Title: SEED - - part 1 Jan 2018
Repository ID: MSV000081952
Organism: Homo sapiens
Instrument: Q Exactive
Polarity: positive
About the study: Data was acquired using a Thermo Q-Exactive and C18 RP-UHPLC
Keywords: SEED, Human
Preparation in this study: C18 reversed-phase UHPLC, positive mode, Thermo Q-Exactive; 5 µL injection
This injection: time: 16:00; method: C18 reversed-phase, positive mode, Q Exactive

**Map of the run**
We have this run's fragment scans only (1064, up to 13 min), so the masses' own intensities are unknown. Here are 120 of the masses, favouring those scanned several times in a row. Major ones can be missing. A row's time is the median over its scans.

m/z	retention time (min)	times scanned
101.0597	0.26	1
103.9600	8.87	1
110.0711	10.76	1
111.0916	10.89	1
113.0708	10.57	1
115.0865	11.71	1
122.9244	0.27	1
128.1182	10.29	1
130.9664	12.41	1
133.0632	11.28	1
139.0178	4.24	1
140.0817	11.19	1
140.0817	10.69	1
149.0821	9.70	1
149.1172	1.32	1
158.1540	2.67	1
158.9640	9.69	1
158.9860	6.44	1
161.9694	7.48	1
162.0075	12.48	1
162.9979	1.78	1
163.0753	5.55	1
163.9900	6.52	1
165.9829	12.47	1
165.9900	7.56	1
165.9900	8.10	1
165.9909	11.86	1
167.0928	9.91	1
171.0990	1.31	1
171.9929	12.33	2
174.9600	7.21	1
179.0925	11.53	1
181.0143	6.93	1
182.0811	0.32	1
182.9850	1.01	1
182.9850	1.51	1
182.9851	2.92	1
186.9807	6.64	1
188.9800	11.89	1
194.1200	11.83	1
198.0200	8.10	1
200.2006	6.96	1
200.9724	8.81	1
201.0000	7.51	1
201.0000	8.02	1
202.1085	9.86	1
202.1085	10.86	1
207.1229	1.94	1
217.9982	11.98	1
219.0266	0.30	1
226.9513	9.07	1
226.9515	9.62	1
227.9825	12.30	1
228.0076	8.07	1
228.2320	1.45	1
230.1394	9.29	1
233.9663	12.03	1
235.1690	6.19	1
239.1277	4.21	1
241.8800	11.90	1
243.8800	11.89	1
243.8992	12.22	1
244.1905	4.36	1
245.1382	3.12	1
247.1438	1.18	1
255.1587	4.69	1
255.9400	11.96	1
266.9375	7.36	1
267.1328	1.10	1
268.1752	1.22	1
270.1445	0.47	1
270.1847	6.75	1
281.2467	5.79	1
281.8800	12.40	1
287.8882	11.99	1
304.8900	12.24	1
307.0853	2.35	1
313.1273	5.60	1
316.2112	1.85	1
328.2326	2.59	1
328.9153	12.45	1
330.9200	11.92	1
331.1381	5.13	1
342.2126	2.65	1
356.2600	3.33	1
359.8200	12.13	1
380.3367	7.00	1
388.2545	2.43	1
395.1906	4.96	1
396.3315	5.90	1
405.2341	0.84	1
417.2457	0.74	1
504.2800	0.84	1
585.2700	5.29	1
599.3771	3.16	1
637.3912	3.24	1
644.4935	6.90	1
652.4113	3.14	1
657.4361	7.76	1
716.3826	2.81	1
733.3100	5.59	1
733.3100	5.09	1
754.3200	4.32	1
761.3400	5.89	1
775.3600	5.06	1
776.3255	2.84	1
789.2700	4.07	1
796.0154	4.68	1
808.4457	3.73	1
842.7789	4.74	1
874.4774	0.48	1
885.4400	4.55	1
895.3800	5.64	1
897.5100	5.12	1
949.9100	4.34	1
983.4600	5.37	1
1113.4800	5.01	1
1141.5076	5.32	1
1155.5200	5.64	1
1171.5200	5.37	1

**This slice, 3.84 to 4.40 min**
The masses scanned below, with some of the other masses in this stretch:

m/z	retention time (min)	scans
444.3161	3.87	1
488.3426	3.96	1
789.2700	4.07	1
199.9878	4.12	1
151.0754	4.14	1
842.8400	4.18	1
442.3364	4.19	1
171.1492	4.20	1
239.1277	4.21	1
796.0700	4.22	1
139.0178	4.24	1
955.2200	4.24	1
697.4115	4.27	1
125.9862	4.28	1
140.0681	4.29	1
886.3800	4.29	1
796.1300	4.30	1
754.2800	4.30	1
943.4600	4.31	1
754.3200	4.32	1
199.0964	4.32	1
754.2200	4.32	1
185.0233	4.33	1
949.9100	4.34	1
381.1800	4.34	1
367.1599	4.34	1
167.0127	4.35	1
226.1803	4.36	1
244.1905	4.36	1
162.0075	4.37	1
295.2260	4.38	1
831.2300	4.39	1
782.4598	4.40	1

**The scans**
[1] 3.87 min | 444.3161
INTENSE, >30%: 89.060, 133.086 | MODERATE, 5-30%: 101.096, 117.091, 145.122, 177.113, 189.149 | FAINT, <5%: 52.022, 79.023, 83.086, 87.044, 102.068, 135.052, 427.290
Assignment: Tentatively CCCCOCCOCCOCCOCCOCCOCCOCCOCCO (C20H42O9, [M+NH4]+). Confidence 0.64. Likely class: Organooxygen compounds.
Assigned peaks: m/z 87.044 C4H7O2+ | m/z 89.060 C4H9O2+ | m/z 101.096 C6H13O+ | m/z 117.091 C6H13O2+ | m/z 133.086 C6H13O3+ | m/z 145.122 C8H17O2+ | m/z 177.113 C8H17O4+ | m/z 189.149 C10H21O3+ | m/z 427.290 C20H43O9+ (NH3 lost)
Structure candidates for C20H42O9 [M+NH4]+, most likely first: CCCCOCCOCCOCCOCCOCCOCCOCCOCCO: 0.64 | other: 0.36

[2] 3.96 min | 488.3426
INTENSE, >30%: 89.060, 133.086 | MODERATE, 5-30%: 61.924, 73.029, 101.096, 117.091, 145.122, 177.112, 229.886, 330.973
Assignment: Tentatively CCCCOCCOCCOCCOCCOCCOCCOCCOCCOCCO (C22H46O10, [M+NH4]+). Confidence 0.62. Likely class: Organooxygen compounds.
Assigned peaks: m/z 73.029 C3H5O2+ | m/z 89.060 C4H9O2+ | m/z 101.096 C6H13O+ | m/z 117.091 C6H13O2+ | m/z 133.086 C6H13O3+ | m/z 145.122 C8H17O2+ | m/z 177.112 C8H17O4+
Structure candidates for C22H46O10 [M+NH4]+, most likely first: CCCCOCCOCCOCCOCCOCCOCCOCCOCCOCCO: 0.62 | other: 0.38

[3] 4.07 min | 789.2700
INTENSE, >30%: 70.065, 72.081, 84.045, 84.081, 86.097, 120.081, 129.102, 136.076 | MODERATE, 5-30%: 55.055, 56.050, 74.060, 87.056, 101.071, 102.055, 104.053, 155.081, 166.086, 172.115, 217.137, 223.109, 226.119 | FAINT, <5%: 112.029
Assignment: By mass alone: 136.076 C8H10NO+, 120.081 C8H10N+, 102.055 C4H8NO2+, 101.071 C4H9N2O+, 87.056 C3H7N2O+, 86.097 C5H12N+, 84.081 C5H10N+, 84.045 C4H6NO+, 74.060 C3H8NO+, 72.081 C4H10N+, 70.065 C4H8N+, 56.050 C3H6N+, 55.055 C4H7+.

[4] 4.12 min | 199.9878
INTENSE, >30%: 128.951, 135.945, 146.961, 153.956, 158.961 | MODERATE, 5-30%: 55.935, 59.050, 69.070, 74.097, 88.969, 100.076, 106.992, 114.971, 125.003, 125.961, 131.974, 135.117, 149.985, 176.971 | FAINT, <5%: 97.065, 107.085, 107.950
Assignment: Reads as inorganic or metal-containing ion. Confidence 0.80.

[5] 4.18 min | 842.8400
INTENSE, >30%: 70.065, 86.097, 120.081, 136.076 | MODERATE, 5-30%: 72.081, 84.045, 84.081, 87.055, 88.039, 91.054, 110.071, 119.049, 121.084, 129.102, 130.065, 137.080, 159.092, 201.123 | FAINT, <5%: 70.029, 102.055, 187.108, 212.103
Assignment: By mass alone: 159.092 C10H11N2+, 130.065 C9H8N+, 120.081 C8H10N+, 91.054 C7H7+, 88.039 C3H6NO2+, 87.055 C3H7N2O+, 86.097 C5H12N+, 84.081 C5H10N+, 84.045 C4H6NO+, 72.081 C4H10N+, 70.065 C4H8N+.

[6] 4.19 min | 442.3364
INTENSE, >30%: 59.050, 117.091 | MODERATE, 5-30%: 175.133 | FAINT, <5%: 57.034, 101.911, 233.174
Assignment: [M+NH4]+ of C21H44O8, probably PPG (7), CC(O)COC(C)COC(C)COC(C)COC(C)COC(C)COC(C)CO. Confidence 0.85. Likely class: Organooxygen compounds.
Assigned peaks: m/z 59.050 C3H7O+ | m/z 117.091 C6H13O2+ | m/z 175.133 C9H19O3+
Structure candidates for C21H44O8 [M+NH4]+, most likely first: PPG (7), CC(O)COC(C)COC(C)COC(C)COC(C)COC(C)COC(C)CO: 0.85 | CC(O)COCC(C)OCC(C)OCC(C)OCC(C)OCC(C)OCC(C)O: 0.03 | other: 0.12

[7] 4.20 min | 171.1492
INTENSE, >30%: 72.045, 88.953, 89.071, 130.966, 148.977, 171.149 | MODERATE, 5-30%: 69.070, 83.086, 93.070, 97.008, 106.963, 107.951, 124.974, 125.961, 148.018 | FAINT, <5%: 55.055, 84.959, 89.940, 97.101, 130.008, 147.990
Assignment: Ion C9H19N2O+, likely [M+H]+ of C9H18N2O; structure open. Some main peaks are unassigned, so the spectrum may be mixed.

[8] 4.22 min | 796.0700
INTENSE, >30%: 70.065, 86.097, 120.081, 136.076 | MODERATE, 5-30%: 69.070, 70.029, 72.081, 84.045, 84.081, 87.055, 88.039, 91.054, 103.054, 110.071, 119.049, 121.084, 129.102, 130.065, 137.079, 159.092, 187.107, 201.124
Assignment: By mass alone: 159.092 C10H11N2+, 130.065 C9H8N+, 120.081 C8H10N+, 103.054 C8H7+, 91.054 C7H7+, 88.039 C3H6NO2+, 87.055 C3H7N2O+, 86.097 C5H12N+, 84.081 C5H10N+, 84.045 C4H6NO+, 72.081 C4H10N+, 70.065 C4H8N+, 70.029 C3H4NO+, 69.070 C5H9+.

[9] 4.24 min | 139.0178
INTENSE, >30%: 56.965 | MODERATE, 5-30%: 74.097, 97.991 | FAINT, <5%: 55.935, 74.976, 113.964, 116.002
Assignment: Reads as inorganic or metal-containing ion. Confidence 0.80.

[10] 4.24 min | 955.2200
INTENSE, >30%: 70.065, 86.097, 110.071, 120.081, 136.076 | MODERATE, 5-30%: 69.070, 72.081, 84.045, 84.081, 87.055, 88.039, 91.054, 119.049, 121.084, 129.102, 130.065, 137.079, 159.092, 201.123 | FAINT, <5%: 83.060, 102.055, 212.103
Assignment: By mass alone: 159.092 C10H11N2+, 130.065 C9H8N+, 120.081 C8H10N+, 91.054 C7H7+, 88.039 C3H6NO2+, 87.055 C3H7N2O+, 86.097 C5H12N+, 84.081 C5H10N+, 84.045 C4H6NO+, 72.081 C4H10N+, 70.065 C4H8N+, 69.070 C5H9+.

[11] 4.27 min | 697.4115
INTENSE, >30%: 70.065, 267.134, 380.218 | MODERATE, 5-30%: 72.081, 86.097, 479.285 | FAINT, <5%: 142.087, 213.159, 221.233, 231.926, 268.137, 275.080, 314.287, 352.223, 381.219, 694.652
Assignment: By mass alone: 86.097 C5H12N+, 72.081 C4H10N+, 70.065 C4H8N+.

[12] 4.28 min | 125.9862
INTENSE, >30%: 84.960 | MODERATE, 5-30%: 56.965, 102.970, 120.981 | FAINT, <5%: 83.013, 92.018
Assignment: Probably not a sample metabolite as such: calcium adduct ion, CaC3H4NO2+. Confidence 0.65.

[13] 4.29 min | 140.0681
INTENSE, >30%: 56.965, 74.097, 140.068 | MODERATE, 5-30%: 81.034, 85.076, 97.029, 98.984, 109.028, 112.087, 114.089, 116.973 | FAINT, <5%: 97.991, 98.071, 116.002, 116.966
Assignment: The ion is C5H11NNaO2+. This ion alone may not settle the call. Some main peaks are unassigned, so the spectrum may be mixed.

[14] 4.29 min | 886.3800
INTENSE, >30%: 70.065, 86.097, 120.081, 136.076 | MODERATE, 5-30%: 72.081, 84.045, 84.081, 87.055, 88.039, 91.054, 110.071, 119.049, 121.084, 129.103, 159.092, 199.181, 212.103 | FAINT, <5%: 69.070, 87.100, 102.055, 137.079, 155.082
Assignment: By mass alone: 159.092 C10H11N2+, 129.103 C6H13N2O+, 120.081 C8H10N+, 91.054 C7H7+, 88.039 C3H6NO2+, 87.055 C3H7N2O+, 86.097 C5H12N+, 84.081 C5H10N+, 84.045 C4H6NO+, 72.081 C4H10N+, 70.065 C4H8N+.

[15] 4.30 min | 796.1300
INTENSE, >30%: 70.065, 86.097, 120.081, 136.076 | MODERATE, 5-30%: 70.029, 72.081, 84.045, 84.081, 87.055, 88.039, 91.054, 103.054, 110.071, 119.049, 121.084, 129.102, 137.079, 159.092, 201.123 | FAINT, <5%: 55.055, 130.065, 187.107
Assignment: By mass alone: 159.092 C10H11N2+, 120.081 C8H10N+, 103.054 C8H7+, 91.054 C7H7+, 88.039 C3H6NO2+, 87.055 C3H7N2O+, 86.097 C5H12N+, 84.081 C5H10N+, 84.045 C4H6NO+, 72.081 C4H10N+, 70.065 C4H8N+, 70.029 C3H4NO+.

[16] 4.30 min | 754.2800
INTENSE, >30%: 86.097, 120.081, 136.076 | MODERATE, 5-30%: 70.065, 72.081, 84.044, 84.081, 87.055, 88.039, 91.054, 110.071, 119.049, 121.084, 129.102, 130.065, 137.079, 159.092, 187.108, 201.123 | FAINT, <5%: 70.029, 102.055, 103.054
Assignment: By mass alone: 159.092 C10H11N2+, 130.065 C9H8N+, 120.081 C8H10N+, 91.054 C7H7+, 88.039 C3H6NO2+, 87.055 C3H7N2O+, 86.097 C5H12N+, 84.081 C5H10N+, 84.044 C4H6NO+, 72.081 C4H10N+, 70.065 C4H8N+.

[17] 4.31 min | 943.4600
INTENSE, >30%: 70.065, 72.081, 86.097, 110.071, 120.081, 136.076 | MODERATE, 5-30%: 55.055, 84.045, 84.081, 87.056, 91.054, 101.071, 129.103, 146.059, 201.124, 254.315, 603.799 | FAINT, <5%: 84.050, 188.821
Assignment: By mass alone: 129.103 C6H13N2O+, 120.081 C8H10N+, 101.071 C4H9N2O+, 91.054 C7H7+, 87.056 C3H7N2O+, 86.097 C5H12N+, 84.081 C5H10N+, 84.045 C4H6NO+, 72.081 C4H10N+, 70.065 C4H8N+, 55.055 C4H7+.

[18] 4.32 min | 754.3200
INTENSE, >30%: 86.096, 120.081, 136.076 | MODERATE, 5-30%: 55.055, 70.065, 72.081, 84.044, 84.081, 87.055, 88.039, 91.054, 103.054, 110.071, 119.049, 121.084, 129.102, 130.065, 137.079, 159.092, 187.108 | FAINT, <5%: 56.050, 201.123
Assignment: By mass alone: 159.092 C10H11N2+, 130.065 C9H8N+, 120.081 C8H10N+, 103.054 C8H7+, 91.054 C7H7+, 88.039 C3H6NO2+, 87.055 C3H7N2O+, 86.096 C5H12N+, 84.081 C5H10N+, 84.044 C4H6NO+, 72.081 C4H10N+, 70.065 C4H8N+, 55.055 C4H7+. Tentative formulas, best first: C26H52N5O20+, score 0.11.

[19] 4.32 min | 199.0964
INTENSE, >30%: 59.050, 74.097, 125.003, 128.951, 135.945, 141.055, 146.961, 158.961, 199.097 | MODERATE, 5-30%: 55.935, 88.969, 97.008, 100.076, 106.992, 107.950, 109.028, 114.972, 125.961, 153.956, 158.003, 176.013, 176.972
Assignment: Tentative composition C10H15O4+. This ion alone may not settle the call. Some main peaks are unassigned, so the spectrum may be mixed.

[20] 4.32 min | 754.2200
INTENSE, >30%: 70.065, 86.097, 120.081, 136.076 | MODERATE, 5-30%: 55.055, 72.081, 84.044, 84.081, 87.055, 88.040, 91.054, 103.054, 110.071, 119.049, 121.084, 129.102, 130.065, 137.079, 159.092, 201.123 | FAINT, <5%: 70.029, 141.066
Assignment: By mass alone: 159.092 C10H11N2+, 130.065 C9H8N+, 120.081 C8H10N+, 103.054 C8H7+, 91.054 C7H7+, 88.040 C3H6NO2+, 87.055 C3H7N2O+, 86.097 C5H12N+, 84.081 C5H10N+, 84.044 C4H6NO+, 72.081 C4H10N+, 70.065 C4H8N+, 55.055 C4H7+.

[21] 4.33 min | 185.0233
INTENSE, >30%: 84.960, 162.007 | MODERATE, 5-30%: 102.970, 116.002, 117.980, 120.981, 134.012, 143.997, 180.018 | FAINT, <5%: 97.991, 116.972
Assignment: Probably not a sample metabolite as such: calcium adduct ion, CaC5H9N2O3+. Confidence 0.93.

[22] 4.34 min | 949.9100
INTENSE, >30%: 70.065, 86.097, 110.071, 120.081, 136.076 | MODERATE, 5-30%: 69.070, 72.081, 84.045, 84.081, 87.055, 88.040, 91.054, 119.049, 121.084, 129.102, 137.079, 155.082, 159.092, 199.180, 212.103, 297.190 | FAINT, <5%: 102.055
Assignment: By mass alone: 159.092 C10H11N2+, 129.102 C6H13N2O+, 120.081 C8H10N+, 91.054 C7H7+, 88.040 C3H6NO2+, 87.055 C3H7N2O+, 86.097 C5H12N+, 84.081 C5H10N+, 84.045 C4H6NO+, 72.081 C4H10N+, 70.065 C4H8N+, 69.070 C5H9+.

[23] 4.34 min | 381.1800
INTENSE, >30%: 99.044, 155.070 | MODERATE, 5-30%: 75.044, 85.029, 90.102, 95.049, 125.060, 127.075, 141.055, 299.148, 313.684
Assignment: By mass alone: 125.060 C7H9O2+, 90.102 C3H12N3+, 85.029 C4H5O2+, 75.044 C3H7O2+.

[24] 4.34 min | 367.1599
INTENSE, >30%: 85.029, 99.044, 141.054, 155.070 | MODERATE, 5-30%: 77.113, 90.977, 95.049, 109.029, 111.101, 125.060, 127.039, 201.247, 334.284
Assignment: Tentative composition C15H27O10+. Confidence 0.88.
Assigned peaks: m/z 85.029 C4H5O2+ | m/z 95.049 C6H7O+ | m/z 99.044 C5H7O2+ | m/z 109.029 C6H5O2+ | m/z 125.060 C7H9O2+ | m/z 127.039 C6H7O3+ | m/z 141.054 C7H9O3+ | m/z 155.070 C8H11O3+

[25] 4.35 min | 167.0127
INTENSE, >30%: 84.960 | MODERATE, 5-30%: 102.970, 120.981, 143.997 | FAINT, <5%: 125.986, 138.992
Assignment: Reads as inorganic or metal-containing ion. Confidence 0.80.

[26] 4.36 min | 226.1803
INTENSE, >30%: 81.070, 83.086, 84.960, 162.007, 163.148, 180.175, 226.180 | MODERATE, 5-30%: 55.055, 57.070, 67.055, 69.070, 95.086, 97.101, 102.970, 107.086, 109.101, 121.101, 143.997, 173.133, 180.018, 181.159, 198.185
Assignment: Tentative composition C13H24NO2+. Confidence 0.80.
Assigned peaks: m/z 55.055 C4H7+ | m/z 57.070 C4H9+ | m/z 67.055 C5H7+ | m/z 69.070 C5H9+ | m/z 81.070 C6H9+ | m/z 83.086 C6H11+ | m/z 95.086 C7H11+ | m/z 97.101 C7H13+ | m/z 107.086 C8H11+ | m/z 109.101 C8H13+ | m/z 121.101 C9H13+ | m/z 163.148 C12H19+ (CH5NO2 lost) | m/z 173.133 C13H17+ (2 H2O + NH3 lost) | m/z 180.175 C12H22N+ (CH2O2 lost) | m/z 181.159 C12H21O+ (CH3NO lost) | m/z 198.185 C12H24NO+ (CO lost) | m/z 226.180 precursor

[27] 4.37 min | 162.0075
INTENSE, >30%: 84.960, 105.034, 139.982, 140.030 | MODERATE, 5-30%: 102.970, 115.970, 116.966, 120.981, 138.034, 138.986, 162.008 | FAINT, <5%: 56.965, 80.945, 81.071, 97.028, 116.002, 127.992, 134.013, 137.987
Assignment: Reads as inorganic or metal-containing ion. Confidence 0.80.

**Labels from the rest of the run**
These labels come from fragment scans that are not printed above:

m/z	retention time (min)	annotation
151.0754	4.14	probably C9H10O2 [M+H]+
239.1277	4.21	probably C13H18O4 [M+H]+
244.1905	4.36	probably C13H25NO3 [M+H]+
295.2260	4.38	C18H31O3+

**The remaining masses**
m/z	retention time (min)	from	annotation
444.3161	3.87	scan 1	tentatively CCCCOCCOCCOCCOCCOCCOCCOCCOCCO, C20H42O9 [M+NH4]+, usually a lab contaminant
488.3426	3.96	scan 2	tentatively CCCCOCCOCCOCCOCCOCCOCCOCCOCCOCCO, C22H46O10 [M+NH4]+, usually a lab contaminant
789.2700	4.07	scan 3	unknown
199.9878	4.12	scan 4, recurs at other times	probably an inorganic or metal-containing ion (perhaps background, or a peak's tail)
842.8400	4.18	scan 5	unknown
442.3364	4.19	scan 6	likely PPG (7), C21H44O8 [M+NH4]+, usually a lab contaminant
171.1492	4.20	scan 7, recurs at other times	probably C9H18N2O [M+H]+ (the spectrum may be mixed) (perhaps background, or a peak's tail)
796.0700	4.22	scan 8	unknown
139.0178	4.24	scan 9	probably an inorganic or metal-containing ion
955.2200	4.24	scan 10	unknown
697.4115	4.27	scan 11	unknown
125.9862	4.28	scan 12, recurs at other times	probably a calcium adduct ion (perhaps background, or a peak's tail)
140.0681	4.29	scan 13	probably C5H11NNaO2+ (the spectrum may be mixed)
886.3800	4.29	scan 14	unknown
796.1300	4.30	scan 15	unknown
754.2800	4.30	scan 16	unknown
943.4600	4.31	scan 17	unknown
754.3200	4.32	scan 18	unknown
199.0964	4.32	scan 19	tentatively C10H15O4+ (the spectrum may be mixed)
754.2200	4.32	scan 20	unknown
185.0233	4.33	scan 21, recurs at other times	probably a calcium adduct ion (perhaps background, or a peak's tail)
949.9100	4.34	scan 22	unknown
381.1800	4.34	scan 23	unknown
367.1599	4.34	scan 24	tentatively C15H27O10+
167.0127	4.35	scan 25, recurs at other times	probably an inorganic or metal-containing ion (perhaps background, or a peak's tail)
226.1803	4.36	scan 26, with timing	probably [M+H-H2O]+ of the molecule that gives 244.1905 (C13H25NO3)
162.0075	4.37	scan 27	probably an inorganic or metal-containing ion
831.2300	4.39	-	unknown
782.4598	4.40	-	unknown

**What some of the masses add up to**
- At 4.36 min, 2 masses probably come from one molecule, C13H25NO3: 244.1905 [M+H]+ and 226.1803 [M+H-H2O]+.